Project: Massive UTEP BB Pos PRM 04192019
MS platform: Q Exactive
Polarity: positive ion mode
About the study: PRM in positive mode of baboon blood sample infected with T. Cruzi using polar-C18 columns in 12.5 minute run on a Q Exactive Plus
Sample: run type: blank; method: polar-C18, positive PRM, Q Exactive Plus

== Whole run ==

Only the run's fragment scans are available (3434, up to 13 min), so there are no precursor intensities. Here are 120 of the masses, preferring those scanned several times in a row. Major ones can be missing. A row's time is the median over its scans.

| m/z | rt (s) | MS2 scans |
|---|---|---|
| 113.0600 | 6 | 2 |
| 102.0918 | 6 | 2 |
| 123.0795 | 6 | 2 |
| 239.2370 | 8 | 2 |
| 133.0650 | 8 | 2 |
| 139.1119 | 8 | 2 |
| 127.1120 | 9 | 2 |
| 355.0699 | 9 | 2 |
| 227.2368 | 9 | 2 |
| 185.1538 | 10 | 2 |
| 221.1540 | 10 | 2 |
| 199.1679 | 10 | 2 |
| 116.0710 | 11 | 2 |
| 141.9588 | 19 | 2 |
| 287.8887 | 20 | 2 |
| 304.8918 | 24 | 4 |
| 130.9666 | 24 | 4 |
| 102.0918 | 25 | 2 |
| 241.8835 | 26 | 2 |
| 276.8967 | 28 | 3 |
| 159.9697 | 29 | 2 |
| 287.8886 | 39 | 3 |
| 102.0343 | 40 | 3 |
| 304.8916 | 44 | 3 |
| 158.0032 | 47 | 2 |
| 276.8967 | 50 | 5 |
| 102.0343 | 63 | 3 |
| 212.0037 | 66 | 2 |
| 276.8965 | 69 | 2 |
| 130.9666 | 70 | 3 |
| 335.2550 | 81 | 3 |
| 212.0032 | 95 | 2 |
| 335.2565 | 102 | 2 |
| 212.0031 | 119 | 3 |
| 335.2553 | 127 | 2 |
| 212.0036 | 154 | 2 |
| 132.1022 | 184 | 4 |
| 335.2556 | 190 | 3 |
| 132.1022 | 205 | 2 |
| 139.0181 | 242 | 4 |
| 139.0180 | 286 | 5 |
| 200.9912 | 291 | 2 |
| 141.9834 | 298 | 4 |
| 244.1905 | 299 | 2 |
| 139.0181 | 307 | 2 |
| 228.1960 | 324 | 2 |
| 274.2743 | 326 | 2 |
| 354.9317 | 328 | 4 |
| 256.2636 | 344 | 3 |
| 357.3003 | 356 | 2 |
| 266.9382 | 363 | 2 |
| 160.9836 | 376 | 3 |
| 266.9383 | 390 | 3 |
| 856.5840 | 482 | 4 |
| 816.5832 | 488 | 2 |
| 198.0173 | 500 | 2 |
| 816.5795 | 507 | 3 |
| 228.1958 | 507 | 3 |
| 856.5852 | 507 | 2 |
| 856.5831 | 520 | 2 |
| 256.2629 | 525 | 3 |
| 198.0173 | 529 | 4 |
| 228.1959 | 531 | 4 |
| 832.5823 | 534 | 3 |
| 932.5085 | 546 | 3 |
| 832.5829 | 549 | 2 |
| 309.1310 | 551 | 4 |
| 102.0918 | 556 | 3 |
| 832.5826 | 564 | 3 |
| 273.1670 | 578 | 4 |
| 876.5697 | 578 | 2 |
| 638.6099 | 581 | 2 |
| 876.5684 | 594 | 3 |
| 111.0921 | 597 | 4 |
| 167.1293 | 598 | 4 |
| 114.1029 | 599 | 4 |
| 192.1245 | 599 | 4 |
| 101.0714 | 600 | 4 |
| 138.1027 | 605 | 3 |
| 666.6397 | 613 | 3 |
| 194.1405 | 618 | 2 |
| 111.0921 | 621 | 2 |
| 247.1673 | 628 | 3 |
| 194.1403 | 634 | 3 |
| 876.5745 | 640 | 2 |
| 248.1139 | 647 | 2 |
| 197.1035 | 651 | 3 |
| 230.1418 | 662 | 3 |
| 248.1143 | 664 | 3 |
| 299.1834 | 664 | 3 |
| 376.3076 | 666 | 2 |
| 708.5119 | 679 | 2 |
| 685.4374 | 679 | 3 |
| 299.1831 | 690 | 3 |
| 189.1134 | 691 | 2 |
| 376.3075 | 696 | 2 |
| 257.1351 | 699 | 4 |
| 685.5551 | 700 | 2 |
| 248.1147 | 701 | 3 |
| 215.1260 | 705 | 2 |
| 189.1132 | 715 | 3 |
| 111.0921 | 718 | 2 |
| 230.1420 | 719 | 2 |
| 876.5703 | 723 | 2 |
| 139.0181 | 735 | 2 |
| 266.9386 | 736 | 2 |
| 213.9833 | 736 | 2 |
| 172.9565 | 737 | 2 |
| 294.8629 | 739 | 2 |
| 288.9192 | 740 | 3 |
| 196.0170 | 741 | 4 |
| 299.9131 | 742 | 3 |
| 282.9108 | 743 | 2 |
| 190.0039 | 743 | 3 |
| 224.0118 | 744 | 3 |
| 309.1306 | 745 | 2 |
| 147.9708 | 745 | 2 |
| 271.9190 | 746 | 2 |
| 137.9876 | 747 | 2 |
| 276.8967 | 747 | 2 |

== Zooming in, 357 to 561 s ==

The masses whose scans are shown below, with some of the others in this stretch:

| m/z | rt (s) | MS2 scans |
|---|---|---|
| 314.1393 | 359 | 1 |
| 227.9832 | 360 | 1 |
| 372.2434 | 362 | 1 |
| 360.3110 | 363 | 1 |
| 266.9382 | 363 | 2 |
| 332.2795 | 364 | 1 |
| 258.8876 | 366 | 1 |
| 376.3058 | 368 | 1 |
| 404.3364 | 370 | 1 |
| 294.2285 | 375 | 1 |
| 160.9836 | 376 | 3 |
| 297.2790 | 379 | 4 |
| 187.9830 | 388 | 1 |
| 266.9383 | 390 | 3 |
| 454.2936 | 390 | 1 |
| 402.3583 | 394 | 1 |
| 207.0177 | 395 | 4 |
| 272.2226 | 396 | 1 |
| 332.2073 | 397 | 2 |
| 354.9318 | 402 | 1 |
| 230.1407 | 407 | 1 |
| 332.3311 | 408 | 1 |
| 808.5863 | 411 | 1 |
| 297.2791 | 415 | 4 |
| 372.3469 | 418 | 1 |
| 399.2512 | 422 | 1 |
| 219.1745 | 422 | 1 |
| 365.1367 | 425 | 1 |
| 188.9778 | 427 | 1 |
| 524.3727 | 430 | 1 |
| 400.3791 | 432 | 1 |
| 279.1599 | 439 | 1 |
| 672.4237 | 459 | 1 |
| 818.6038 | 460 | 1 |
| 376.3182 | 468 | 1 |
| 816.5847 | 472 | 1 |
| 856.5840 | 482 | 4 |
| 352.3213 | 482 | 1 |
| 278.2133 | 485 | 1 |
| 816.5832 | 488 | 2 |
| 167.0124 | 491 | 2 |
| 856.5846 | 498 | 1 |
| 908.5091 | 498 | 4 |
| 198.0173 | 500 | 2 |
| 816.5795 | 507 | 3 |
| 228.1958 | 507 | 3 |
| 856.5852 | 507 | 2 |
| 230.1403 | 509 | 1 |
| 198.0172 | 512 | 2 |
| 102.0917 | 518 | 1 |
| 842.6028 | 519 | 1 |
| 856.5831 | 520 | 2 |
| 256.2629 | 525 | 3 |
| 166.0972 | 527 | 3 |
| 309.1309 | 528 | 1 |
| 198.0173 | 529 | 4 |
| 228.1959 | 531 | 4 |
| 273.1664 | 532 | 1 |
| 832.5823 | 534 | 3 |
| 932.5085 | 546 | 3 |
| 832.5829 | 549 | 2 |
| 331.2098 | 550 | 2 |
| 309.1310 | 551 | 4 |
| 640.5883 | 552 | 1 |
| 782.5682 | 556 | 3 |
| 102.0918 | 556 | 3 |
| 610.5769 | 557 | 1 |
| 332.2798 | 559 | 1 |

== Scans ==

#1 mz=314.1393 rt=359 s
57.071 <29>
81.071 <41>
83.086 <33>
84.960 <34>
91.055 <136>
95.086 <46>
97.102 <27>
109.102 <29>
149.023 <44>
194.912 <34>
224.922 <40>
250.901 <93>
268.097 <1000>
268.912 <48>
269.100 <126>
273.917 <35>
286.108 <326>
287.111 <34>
Likely Coumarin 314, CCOC(=O)c1cc2cc3c4c(c2oc1=O)CCCN4CCC3 (C18H19NO4, [M+H]+). Class: Coumarins and derivatives.
Peak assignments: 286.108: C16H16NO4+ (loss of C2H4); 268.097: C16H14NO3+ (loss of C2H6O); 149.023: C8H5O3+; 95.086: C7H11+; 91.055: C7H7+ benzyl/tropylium; 81.071: C6H9+
Possible structures for C18H19NO4 [M+H]+ (probability): Coumarin 314, CCOC(=O)c1cc2cc3c4c(c2oc1=O)CCCN4CCC3 (85%); other (15%)

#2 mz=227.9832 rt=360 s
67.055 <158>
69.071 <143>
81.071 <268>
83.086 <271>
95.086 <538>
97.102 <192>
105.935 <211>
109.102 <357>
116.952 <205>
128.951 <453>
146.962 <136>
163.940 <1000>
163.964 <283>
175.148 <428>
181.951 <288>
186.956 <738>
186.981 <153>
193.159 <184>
Likely iron adduct ion: FeC6H8N2O4+.

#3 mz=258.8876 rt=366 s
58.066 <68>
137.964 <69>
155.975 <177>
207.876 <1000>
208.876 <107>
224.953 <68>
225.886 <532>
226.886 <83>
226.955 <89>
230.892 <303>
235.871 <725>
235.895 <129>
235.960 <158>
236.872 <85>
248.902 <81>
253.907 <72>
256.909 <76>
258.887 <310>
Likely iron adduct ion: Fe2C4H5NO5+.

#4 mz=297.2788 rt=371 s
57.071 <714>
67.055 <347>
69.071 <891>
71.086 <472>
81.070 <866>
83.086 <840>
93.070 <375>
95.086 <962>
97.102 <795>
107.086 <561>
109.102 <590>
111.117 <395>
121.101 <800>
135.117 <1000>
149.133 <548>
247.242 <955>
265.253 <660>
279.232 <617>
A weak lead: FA 18:1 methyl ester, C19H36O2, [M+H]+.
Peak assignments: 265.253: C18H33O+ (loss of CH4O); 247.242: C18H31+; 149.133: C11H17+; 135.117: C10H15+; 121.101: C9H13+; 111.117: C8H15+; 109.102: C8H13+; 107.086: C8H11+; 97.102: C7H13+; 95.086: C7H11+; 93.070: C7H9+; 83.086: C6H11+; 81.070: C6H9+; 71.086: C5H11+; 69.071: C5H9+; 67.055: C5H7+; 57.071: C4H9+

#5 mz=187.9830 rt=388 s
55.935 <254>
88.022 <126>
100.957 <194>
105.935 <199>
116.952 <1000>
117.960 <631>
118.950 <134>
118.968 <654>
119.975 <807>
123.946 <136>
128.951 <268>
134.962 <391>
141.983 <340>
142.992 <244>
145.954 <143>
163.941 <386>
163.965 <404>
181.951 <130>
Likely inorganic or metal-containing ion.

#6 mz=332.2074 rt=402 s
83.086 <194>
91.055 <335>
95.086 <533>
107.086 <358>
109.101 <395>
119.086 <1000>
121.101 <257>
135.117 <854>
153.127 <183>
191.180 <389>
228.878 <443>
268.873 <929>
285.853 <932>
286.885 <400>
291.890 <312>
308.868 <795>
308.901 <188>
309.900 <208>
Low-mass fragments fit 135.117 C10H15+, 121.101 C9H13+, 119.086 C9H11+, 109.101 C8H13+, 107.086 C8H11+, 95.086 C7H11+, 91.055 C7H7+, 83.086 C6H11+. Possible markers: 91.055 (benzyl or tropylium). Formula: undetermined. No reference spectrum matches.

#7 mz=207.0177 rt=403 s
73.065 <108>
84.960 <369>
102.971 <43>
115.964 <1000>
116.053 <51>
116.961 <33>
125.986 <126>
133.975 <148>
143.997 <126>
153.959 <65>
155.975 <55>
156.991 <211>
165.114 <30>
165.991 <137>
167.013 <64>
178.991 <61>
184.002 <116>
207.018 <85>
Likely inorganic or metal-containing ion. A better scan would help confirm this.

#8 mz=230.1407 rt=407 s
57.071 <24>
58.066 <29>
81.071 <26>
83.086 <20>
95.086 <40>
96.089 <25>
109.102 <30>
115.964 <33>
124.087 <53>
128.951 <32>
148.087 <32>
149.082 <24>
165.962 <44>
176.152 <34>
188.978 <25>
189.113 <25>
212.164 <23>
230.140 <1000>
Ion formula probably C12H16N5+. The call may need more than this one scan.

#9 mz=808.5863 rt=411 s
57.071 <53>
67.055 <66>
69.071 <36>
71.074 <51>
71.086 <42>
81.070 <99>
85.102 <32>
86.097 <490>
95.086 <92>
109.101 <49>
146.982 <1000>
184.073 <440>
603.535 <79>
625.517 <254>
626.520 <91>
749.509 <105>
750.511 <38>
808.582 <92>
Ion formula probably C44H84NNaO8P+.
Peak assignments: 808.582: precursor; 749.509: C41H75NaO8P+ (loss of C3H9N); 146.982: C2H5NaO4P+; 109.101: C8H13+; 95.086: C7H11+; 86.097: C5H12N+; 81.070: C6H9+; 71.086: C5H11+; 67.055: C5H7+; 57.071: C4H9+

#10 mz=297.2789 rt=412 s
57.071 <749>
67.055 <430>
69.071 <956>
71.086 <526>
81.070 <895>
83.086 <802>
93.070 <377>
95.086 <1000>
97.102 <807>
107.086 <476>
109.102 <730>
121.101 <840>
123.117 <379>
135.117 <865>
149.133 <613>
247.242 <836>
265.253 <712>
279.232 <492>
A weak lead: FA 18:1 methyl ester, C19H36O2, [M+H]+.
Peak assignments: 265.253: C18H33O+ (loss of CH4O); 247.242: C18H31+; 149.133: C11H17+; 135.117: C10H15+; 123.117: C9H15+; 121.101: C9H13+; 109.102: C8H13+; 107.086: C8H11+; 97.102: C7H13+; 95.086: C7H11+; 93.070: C7H9+; 83.086: C6H11+; 81.070: C6H9+; 71.086: C5H11+; 69.071: C5H9+; 67.055: C5H7+; 57.071: C4H9+

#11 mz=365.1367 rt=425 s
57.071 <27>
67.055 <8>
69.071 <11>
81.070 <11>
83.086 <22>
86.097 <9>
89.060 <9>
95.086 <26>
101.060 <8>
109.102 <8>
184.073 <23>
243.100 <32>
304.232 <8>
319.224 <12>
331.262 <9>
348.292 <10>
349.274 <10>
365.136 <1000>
Low-mass fragments fit 109.102 C8H13+, 95.086 C7H11+, 89.060 C4H9O2+, 86.097 C5H12N+, 83.086 C6H11+, 81.070 C6H9+, 69.071 C5H9+, 67.055 C5H7+, 57.071 C4H9+. Possible markers: 89.060 (polyethylene glycol unit). Formula: undetermined. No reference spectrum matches.

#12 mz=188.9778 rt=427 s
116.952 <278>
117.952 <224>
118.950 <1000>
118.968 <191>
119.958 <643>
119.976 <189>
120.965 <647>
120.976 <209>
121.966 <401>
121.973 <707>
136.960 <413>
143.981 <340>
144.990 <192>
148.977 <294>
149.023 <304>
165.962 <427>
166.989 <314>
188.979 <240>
Likely inorganic or metal-containing ion.

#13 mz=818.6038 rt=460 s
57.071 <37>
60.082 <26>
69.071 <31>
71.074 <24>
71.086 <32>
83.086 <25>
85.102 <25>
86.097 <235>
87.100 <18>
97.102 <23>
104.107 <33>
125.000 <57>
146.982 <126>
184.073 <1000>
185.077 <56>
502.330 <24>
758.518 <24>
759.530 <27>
C48H85NO7P+; most likely C48H84NO7P as [M+H]+. No structure assigned. Class: Glycerophospholipids.
Peak assignments: 184.073: C5H15NO4P+; 125.000: C2H6O4P+; 86.097: C5H12N+

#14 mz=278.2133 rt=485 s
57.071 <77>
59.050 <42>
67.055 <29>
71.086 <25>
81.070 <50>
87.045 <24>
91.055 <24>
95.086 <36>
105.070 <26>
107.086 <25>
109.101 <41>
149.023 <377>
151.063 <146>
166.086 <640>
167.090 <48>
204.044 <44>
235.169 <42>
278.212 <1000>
Likely 2-Ethylhexyl 4-(dimethylamino)benzoate, CCCCC(CC)COC(=O)c1ccc(N(C)C)cc1 (C17H27NO2, [M+H]+). Class: Benzene and substituted derivatives.
Peak assignments: 278.212: precursor; 235.169: C15H23O2+ (loss of C2H5N); 166.086: C9H12NO2+ from *OC(=O)c1ccc(N(C)C)cc1; 151.063: C8H9NO2+•; 109.101: C8H13+; 105.070: C8H9+; 95.086: C7H11+; 81.070: C6H9+; 67.055: C5H7+; 59.050: C3H7O+; 57.071: C4H9+ from *CCCC
Possible structures for C17H27NO2 [M+H]+ (probability): 2-Ethylhexyl 4-(dimethylamino)benzoate, CCCCC(CC)COC(=O)c1ccc(N(C)C)cc1 (77%); octyl 4-(dimethylamino)benzoate, CCCCCCCCOC(=O)c1ccc(N(C)C)cc1 (8%); other (15%)

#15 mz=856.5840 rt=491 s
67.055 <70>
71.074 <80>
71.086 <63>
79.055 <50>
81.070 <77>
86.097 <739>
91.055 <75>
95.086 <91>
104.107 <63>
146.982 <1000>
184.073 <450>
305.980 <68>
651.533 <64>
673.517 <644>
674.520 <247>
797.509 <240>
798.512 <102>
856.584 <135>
Probably PC 40:6, C48H84NO8P, as [M+Na]+.
Peak assignments: 856.584: precursor; 797.509: C45H75NaO8P+ (loss of C3H9N); 146.982: C2H5NaO4P+; 104.107: C5H14NO+; 95.086: C7H11+; 91.055: C7H7+; 86.097: C5H12N+; 81.070: C6H9+; 79.055: C6H7+; 71.086: C5H11+; 67.055: C5H7+

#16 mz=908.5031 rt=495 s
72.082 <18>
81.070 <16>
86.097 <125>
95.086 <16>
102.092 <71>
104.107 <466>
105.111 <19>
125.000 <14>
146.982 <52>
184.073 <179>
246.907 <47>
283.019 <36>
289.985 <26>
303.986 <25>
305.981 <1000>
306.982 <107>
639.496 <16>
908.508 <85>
Low-mass fragments fit 104.107 C5H14NO+, 86.097 C5H12N+. Possible markers: 104.107 (choline). Formula: undetermined. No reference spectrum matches.

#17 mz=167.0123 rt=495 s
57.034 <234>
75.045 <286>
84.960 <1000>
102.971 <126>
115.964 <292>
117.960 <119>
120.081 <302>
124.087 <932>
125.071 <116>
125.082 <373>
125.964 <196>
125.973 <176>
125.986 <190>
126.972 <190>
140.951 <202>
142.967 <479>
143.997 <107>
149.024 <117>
Likely inorganic or metal-containing ion. A better scan would help confirm this.

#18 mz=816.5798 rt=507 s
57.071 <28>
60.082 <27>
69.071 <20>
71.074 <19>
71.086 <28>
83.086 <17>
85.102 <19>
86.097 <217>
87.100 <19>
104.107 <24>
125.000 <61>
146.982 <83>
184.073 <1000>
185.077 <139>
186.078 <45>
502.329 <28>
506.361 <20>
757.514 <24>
Ion formula probably C44H83NO10P+. Class: Glycerophospholipids.
Peak assignments: 184.073: C5H15NO4P+; 125.000: C2H6O4P+; 86.097: C5H12N+

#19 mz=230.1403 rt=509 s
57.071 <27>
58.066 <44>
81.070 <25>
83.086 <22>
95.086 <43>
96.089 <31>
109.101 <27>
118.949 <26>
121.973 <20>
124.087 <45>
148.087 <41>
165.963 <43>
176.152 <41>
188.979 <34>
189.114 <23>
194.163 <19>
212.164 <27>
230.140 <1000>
Ion formula probably C12H16N5+. The call may need more than this one scan.

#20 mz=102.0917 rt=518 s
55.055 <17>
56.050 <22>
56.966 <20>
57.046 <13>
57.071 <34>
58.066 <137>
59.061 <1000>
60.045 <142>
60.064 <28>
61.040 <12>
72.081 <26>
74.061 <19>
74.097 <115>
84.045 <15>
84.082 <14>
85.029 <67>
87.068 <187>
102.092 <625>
Ion formula probably C5H12NO+.

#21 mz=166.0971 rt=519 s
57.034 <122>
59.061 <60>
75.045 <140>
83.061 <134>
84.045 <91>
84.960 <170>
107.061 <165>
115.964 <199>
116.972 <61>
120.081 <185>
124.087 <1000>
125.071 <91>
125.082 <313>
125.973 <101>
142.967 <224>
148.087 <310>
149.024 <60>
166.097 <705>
C8H12N3O+; most likely C8H11N3O as [M+H]+. No structure assigned.
Peak assignments: 166.097: precursor; 148.087: C8H10N3+ (loss of H2O); 125.071: C6H9N2O+ (loss of C2H3N); 124.087: C6H10N3+ (loss of C2H2O); 107.061: C6H7N2+ (loss of C2H5NO); 84.045: C4H6NO+ (loss of C4H6N2); 83.061: C4H7N2+ (loss of C4H5NO); 59.061: C2H7N2+; 57.034: C3H5O+
Possible structures for C8H11N3O [M+H]+ (probability): CC(=O)Nc1cc(C)cc(N)n1 (in silico) (5%); CC(=O)Nc1c(N)cccc1N (in silico) (3%); CC(=O)Nc1ccc(C)c(N)n1 (in silico) (3%); CC(=O)Nc1nc(N)ccc1C (in silico) (3%); other (86%)

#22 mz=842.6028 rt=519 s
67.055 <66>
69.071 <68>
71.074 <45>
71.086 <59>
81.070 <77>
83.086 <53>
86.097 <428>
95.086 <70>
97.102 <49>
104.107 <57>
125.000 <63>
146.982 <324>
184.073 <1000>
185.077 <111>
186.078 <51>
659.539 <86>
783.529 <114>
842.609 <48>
Neutral losses: C3H9N to 783.529. Low-mass fragments fit 104.107 C5H14NO+, 95.086 C7H11+, 86.097 C5H12N+, 83.086 C6H11+, 81.070 C6H9+, 71.086 C5H11+, 69.071 C5H9+, 67.055 C5H7+. Formula: undetermined. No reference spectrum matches.

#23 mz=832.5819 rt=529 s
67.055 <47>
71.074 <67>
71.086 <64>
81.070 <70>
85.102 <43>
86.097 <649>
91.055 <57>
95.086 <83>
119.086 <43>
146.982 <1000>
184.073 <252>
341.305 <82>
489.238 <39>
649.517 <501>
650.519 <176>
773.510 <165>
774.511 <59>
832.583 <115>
C46H84NNaO8P+; most likely C46H84NO8P as [M+Na]+. No structure assigned. Class: Glycerophospholipids.
Peak assignments: 832.583: precursor; 773.510: C43H75NaO8P+ (loss of C3H9N); 341.305: C21H41O3+; 146.982: C2H5NaO4P+; 119.086: C9H11+; 95.086: C7H11+; 91.055: C7H7+; 86.097: C5H12N+; 85.102: C6H13+; 81.070: C6H9+; 71.086: C5H11+; 67.055: C5H7+

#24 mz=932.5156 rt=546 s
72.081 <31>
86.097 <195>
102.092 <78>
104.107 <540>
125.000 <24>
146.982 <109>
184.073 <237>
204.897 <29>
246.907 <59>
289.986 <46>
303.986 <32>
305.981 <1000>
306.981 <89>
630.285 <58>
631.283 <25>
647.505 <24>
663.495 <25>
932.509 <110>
Low-mass fragments fit 104.107 C5H14NO+, 86.097 C5H12N+. Possible markers: 104.107 (choline). Formula: undetermined. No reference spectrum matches.

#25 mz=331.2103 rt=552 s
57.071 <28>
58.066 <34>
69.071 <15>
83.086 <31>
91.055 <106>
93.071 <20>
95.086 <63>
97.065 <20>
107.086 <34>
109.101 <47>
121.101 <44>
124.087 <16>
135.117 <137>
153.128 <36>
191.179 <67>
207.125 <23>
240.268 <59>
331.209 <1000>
Low-mass fragments fit 135.117 C10H15+, 121.101 C9H13+, 109.101 C8H13+, 107.086 C8H11+, 95.086 C7H11+, 93.071 C7H9+, 91.055 C7H7+, 83.086 C6H11+, 69.071 C5H9+, 58.066 C3H8N+, 57.071 C4H9+. Possible markers: 91.055 (benzyl or tropylium). Formula: undetermined. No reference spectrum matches.

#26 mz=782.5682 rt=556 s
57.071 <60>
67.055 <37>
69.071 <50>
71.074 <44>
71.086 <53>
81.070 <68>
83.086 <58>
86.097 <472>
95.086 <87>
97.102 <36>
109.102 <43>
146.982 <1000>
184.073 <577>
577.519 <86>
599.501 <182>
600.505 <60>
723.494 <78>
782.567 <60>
C42H82NNaO8P+; most likely C42H82NO8P as [M+Na]+. No structure assigned. Class: Glycerophospholipids.
Peak assignments: 782.567: precursor; 723.494: C39H73NaO8P+ (loss of C3H9N); 146.982: C2H5NaO4P+; 109.102: C8H13+; 95.086: C7H11+; 86.097: C5H12N+; 83.086: C6H11+; 81.070: C6H9+; 71.086: C5H11+; 69.071: C5H9+; 57.071: C4H9+

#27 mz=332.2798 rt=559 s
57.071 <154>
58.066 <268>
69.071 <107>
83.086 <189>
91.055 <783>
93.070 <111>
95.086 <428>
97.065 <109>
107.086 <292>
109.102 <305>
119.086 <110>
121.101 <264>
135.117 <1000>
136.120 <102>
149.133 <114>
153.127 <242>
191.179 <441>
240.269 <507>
Ion formula probably C18H38NO4+. The call may need more than this one scan.
Peak assignments: 240.269: C16H34N+ (loss of C2H4O4); 153.127: C10H17O+; 149.133: C11H17+; 135.117: C10H15+; 121.101: C9H13+; 119.086: C9H11+; 109.102: C8H13+; 107.086: C8H11+; 97.065: C6H9O+; 95.086: C7H11+; 93.070: C7H9+; 91.055: C7H7+; 83.086: C6H11+; 69.071: C5H9+; 57.071: C4H9+

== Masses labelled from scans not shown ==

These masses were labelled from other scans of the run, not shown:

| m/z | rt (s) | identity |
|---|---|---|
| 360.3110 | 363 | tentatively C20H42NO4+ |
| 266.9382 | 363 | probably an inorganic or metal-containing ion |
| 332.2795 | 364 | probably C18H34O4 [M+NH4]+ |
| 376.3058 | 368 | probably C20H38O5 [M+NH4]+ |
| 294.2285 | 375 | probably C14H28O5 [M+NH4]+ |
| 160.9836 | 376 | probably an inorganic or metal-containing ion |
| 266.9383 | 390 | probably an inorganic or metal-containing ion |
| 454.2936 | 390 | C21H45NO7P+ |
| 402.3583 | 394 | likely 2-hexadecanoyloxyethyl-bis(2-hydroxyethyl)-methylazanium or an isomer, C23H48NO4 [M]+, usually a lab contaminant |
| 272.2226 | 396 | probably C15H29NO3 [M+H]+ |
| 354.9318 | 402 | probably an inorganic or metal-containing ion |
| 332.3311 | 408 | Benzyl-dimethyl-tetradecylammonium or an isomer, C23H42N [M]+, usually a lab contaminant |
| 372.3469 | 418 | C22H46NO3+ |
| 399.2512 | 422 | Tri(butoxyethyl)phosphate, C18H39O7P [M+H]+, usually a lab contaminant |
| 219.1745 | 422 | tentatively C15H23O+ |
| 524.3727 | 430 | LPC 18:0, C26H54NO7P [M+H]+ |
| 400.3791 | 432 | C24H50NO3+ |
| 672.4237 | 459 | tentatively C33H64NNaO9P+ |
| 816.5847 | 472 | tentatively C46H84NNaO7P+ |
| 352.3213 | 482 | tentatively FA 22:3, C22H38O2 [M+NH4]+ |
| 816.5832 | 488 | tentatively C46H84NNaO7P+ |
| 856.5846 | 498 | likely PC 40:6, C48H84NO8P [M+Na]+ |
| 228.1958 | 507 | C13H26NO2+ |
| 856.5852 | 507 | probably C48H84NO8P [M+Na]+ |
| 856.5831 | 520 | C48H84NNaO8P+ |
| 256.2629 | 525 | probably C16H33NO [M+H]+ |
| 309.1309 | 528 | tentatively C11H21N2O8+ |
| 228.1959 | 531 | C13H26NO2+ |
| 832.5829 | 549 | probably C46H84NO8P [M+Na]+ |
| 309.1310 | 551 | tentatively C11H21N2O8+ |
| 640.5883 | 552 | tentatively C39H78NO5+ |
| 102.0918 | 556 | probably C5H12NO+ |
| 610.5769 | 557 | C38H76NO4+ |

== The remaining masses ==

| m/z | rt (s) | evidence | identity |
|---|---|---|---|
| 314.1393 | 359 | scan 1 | likely Coumarin 314, C18H19NO4 [M+H]+, usually a lab contaminant |
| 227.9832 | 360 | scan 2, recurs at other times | probably an iron adduct ion (perhaps background, or a peak's tail) |
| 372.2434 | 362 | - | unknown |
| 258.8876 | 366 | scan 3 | probably an iron adduct ion |
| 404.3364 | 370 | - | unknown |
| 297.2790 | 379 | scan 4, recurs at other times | tentatively FA 18:1 methyl ester, C19H36O2 [M+H]+ (perhaps background, or a peak's tail) |
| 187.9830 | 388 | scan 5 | probably an inorganic or metal-containing ion |
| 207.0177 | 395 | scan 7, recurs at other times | probably an inorganic or metal-containing ion (perhaps background, or a peak's tail) |
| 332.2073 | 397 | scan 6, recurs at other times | unknown (perhaps background, or a peak's tail) |
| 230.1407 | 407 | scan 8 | tentatively C12H16N5+ |
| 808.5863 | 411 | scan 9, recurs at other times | tentatively C44H84NNaO8P+ (perhaps background, or a peak's tail) |
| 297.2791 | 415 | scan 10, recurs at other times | tentatively FA 18:1 methyl ester, C19H36O2 [M+H]+ (perhaps background, or a peak's tail) |
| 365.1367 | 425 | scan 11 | unknown |
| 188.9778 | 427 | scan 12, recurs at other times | probably an inorganic or metal-containing ion (perhaps background, or a peak's tail) |
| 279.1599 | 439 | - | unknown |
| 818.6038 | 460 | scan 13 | probably C48H84NO7P [M+H]+ |
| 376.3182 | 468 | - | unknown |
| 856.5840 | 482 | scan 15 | likely PC 40:6, C48H84NO8P [M+Na]+ |
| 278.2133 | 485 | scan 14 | likely 2-Ethylhexyl 4-(dimethylamino)benzoate, C17H27NO2 [M+H]+ |
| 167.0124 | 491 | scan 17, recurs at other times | probably an inorganic or metal-containing ion (perhaps background, or a peak's tail) |
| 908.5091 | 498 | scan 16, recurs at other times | unknown (perhaps background, or a peak's tail) |
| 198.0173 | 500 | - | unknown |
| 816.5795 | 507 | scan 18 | tentatively C44H83NO10P+ |
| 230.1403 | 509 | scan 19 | tentatively C12H16N5+ |
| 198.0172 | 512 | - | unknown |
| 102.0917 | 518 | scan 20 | tentatively C5H12NO+ |
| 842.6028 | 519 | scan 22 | unknown |
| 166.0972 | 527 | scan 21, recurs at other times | probably C8H11N3O [M+H]+ (perhaps background, or a peak's tail) |
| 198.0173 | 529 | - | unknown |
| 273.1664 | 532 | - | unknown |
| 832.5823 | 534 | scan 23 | probably C46H84NO8P [M+Na]+ |
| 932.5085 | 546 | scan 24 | unknown |
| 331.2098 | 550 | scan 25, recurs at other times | unknown (perhaps background, or a peak's tail) |
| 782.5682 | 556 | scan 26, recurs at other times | probably C42H82NO8P [M+Na]+ (perhaps background, or a peak's tail) |
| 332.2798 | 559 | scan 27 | tentatively C18H38NO4+ |